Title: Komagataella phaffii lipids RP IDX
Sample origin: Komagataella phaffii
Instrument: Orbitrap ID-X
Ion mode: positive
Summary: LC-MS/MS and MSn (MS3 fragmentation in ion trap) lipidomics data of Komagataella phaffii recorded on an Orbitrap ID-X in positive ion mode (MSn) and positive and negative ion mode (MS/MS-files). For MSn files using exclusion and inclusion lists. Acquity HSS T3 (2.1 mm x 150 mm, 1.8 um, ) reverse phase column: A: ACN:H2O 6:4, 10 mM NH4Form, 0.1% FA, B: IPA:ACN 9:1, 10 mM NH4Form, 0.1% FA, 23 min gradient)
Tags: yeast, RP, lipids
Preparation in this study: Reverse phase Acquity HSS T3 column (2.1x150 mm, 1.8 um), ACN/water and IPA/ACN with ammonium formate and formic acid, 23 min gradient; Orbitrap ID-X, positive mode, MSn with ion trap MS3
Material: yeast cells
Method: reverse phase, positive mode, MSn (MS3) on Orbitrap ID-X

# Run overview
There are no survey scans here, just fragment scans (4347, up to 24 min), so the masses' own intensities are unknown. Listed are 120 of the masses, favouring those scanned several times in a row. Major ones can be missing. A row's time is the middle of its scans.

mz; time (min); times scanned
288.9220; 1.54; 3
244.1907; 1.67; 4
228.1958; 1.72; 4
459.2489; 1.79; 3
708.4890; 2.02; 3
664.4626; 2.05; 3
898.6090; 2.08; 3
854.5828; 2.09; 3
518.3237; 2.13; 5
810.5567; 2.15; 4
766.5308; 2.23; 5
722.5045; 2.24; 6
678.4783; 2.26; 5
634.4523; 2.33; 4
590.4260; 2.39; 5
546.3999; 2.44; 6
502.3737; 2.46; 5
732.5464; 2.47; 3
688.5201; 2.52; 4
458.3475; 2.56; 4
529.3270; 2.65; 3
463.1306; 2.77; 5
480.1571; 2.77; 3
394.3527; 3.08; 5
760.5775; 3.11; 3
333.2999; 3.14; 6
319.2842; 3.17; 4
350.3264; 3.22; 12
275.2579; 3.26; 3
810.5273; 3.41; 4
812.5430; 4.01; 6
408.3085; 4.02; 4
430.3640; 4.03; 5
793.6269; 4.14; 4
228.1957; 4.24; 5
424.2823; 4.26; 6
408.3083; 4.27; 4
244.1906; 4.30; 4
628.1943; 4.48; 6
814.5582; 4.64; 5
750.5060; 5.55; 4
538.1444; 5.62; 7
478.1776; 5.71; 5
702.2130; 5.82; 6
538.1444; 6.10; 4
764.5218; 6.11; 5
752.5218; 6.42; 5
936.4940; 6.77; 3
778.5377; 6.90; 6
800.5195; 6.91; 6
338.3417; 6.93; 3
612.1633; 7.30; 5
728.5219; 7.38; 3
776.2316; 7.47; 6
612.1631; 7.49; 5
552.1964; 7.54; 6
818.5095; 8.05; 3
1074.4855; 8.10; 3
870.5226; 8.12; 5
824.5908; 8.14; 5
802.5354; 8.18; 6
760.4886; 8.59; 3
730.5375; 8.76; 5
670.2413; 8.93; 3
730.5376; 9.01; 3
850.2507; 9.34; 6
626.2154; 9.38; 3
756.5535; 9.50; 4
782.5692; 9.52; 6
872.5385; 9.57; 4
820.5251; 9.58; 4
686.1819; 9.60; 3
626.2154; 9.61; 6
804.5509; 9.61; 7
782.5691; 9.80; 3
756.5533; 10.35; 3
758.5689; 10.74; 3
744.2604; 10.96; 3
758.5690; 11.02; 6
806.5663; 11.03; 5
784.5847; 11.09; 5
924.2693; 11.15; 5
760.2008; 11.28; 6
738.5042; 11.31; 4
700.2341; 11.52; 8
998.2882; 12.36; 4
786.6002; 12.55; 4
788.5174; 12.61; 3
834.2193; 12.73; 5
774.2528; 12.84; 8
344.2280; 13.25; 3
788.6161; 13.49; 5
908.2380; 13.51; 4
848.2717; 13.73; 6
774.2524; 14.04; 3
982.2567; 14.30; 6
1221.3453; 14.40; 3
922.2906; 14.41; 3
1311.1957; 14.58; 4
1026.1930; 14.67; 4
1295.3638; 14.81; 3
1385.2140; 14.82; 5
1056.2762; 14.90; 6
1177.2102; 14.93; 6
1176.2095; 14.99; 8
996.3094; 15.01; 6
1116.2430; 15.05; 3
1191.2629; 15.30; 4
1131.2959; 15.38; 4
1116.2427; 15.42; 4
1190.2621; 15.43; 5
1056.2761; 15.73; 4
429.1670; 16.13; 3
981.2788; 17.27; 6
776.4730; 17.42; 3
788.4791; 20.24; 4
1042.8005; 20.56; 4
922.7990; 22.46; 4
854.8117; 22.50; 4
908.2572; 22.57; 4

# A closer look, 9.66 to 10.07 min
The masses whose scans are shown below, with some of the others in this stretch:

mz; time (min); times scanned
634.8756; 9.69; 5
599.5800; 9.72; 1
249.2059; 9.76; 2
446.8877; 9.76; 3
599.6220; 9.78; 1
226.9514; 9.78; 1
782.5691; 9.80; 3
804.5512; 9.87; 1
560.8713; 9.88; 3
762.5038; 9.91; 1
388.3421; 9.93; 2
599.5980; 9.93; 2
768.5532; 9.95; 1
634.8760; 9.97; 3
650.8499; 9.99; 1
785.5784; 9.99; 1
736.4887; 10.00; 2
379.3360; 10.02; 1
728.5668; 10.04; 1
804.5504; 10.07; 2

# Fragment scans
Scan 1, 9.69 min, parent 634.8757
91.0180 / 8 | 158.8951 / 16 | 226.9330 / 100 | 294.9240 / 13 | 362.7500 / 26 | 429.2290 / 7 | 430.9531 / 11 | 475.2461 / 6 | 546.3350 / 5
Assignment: Reads as salt cluster ion. A better scan would help confirm this.

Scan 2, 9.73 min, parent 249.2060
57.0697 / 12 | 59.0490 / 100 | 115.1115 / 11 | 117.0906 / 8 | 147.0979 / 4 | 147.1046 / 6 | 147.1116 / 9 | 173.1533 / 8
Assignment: Likely formula C13H28O4 ([M+H]+, ion C13H29O4+). Class: Organooxygen compounds.
Annotated peaks: 57.0697 C4H9+; 59.0490 C3H7O+; 115.1115 C7H15O+; 117.0906 C6H13O2+; 173.1533 C10H21O2+ loss of C3H8O2
Possible structures for C13H28O4 [M+H]+ (probability): Tri(propylene glycol) butyl ether, CCCCOCC(C)OCC(C)OCC(C)O (0.11); 2-[2-(2-butoxypropoxy)propoxy]propan-1-ol, CCCCOC(C)COC(C)COC(C)CO (0.04); 3-[3-(3-butoxypropoxy)propoxy]propan-1-ol, CCCCOCCCOCCCOCCCO (0.03); none of these (0.82)

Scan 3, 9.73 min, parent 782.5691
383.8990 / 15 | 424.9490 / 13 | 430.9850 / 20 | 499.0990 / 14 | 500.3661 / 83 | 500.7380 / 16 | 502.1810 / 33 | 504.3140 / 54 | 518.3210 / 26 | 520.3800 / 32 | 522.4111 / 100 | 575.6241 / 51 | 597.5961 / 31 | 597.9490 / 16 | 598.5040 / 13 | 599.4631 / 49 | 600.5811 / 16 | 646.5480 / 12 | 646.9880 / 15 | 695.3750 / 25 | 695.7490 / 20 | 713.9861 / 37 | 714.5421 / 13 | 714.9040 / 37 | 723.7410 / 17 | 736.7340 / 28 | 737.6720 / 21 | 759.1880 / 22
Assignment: Ion formula probably C44H81NO8P+. Some main peaks are unassigned, so the spectrum may be mixed.

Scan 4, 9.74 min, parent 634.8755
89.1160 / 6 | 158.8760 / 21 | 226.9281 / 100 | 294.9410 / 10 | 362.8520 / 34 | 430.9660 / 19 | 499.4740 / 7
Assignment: Reads as salt cluster ion.

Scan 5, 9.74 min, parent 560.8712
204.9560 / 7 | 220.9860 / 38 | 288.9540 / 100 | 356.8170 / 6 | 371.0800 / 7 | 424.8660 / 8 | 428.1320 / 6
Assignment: Reads as inorganic or metal-containing ion.

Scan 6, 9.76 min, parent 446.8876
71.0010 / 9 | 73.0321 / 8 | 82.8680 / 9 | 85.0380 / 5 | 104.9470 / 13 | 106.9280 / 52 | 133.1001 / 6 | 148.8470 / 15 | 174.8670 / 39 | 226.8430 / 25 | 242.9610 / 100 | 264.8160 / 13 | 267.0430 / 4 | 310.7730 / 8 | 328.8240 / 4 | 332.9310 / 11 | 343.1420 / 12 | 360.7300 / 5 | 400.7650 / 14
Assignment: Reads as inorganic or metal-containing ion.

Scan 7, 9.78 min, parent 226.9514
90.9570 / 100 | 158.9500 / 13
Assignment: Reads as salt cluster ion.

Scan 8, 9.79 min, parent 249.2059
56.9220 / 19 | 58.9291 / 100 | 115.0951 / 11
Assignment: Ion formula C13H29O4+; adduct and structure open. A better scan would help confirm this. Some main peaks are unassigned, so the spectrum may be mixed.

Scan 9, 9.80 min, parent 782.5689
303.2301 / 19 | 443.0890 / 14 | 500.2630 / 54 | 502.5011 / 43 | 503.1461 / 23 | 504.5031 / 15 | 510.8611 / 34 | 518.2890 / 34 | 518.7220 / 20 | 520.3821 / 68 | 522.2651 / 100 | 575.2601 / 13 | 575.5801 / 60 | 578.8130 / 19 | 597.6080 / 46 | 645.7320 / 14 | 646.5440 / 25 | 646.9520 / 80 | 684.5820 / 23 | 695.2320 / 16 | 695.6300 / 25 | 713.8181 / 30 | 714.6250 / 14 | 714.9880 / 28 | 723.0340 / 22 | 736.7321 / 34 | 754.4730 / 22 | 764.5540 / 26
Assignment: Ion formula probably C44H81NO8P+. Some main peaks are unassigned, so the spectrum may be mixed.

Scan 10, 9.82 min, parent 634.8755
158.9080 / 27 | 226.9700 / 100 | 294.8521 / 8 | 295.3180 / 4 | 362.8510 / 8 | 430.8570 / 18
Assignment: Reads as salt cluster ion.

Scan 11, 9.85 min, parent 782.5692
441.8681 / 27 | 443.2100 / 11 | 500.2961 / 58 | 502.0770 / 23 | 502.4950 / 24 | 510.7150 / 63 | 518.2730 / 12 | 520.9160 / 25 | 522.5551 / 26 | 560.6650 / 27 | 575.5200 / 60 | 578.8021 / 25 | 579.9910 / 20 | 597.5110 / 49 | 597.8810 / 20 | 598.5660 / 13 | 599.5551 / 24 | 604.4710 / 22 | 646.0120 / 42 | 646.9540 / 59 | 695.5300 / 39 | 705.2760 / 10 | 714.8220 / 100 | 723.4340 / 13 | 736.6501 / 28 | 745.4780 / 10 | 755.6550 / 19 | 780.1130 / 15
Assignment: Ion formula probably C44H81NO8P+. Some main peaks are unassigned, so the spectrum may be mixed.

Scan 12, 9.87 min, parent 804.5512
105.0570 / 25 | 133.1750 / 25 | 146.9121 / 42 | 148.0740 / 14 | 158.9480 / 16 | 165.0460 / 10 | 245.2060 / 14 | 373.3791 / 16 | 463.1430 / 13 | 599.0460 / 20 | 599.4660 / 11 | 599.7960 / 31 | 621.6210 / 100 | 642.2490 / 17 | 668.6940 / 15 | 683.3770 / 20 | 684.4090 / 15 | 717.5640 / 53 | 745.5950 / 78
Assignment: Ion formula probably C44H80NNaO8P+. A better scan would help confirm this.

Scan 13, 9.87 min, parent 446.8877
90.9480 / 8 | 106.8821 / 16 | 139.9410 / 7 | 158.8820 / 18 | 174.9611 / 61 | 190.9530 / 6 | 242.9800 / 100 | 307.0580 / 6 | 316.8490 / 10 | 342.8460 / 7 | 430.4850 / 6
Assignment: Reads as inorganic or metal-containing ion.

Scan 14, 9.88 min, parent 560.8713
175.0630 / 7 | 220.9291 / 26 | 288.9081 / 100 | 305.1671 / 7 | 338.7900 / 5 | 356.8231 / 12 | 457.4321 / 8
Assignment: Reads as inorganic or metal-containing ion.

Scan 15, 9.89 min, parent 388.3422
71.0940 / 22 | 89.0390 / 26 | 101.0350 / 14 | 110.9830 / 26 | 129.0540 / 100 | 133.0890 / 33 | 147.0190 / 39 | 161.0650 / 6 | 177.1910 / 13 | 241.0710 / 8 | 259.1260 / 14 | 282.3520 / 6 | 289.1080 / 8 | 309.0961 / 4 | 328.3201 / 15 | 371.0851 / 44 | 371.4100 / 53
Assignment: Ion formula probably C22H46NO4+. Some main peaks are unassigned, so the spectrum may be mixed.

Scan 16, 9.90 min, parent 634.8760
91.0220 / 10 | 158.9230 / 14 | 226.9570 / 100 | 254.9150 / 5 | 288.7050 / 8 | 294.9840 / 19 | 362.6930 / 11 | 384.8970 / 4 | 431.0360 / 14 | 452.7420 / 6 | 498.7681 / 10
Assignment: Reads as salt cluster ion.

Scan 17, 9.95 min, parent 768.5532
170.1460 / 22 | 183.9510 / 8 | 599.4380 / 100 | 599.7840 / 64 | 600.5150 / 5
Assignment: Ion formula probably C43H79NO8P+.

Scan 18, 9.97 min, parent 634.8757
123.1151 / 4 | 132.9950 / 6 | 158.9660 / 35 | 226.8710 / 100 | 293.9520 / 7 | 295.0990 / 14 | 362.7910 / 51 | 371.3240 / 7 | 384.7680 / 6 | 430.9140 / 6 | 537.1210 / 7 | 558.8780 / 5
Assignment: Reads as salt cluster ion.

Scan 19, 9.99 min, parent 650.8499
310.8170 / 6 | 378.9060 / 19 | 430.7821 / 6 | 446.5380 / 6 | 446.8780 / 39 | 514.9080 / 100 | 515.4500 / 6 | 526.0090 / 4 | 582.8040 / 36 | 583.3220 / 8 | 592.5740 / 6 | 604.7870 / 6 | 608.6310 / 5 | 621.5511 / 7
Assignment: Reads as inorganic or metal-containing ion.

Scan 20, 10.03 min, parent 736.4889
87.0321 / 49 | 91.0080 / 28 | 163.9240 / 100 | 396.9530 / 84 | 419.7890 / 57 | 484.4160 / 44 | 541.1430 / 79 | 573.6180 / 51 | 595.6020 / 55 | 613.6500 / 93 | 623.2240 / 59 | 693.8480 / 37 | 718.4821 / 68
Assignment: Ion formula probably C39H72NNaO8P+. This ion alone may not settle the call.

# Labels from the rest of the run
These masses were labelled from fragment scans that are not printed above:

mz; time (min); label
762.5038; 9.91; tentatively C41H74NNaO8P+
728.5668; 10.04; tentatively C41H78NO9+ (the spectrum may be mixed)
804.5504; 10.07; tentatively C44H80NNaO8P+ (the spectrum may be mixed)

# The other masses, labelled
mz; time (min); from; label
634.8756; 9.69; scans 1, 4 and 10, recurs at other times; probably a salt cluster ion (perhaps background, or a peak's tail)
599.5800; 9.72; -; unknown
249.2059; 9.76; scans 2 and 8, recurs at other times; probably C13H28O4 [M+H]+ (perhaps background, or a peak's tail)
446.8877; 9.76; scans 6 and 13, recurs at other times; probably an inorganic or metal-containing ion (perhaps background, or a peak's tail)
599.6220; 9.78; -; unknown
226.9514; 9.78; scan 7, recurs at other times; probably a salt cluster ion (perhaps background, or a peak's tail)
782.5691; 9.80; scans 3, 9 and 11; tentatively C44H81NO8P+ (the spectrum may be mixed)
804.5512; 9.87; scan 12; tentatively C44H80NNaO8P+
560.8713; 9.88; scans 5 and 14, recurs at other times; probably an inorganic or metal-containing ion (perhaps background, or a peak's tail)
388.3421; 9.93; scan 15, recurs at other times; tentatively C22H46NO4+ (the spectrum may be mixed) (perhaps background, or a peak's tail)
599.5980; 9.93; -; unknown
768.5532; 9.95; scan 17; tentatively C43H79NO8P+
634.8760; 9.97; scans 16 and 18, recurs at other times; probably a salt cluster ion (perhaps background, or a peak's tail)
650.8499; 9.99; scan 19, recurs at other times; probably an inorganic or metal-containing ion (perhaps background, or a peak's tail)
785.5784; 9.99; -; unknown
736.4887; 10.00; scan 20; tentatively C39H72NNaO8P+
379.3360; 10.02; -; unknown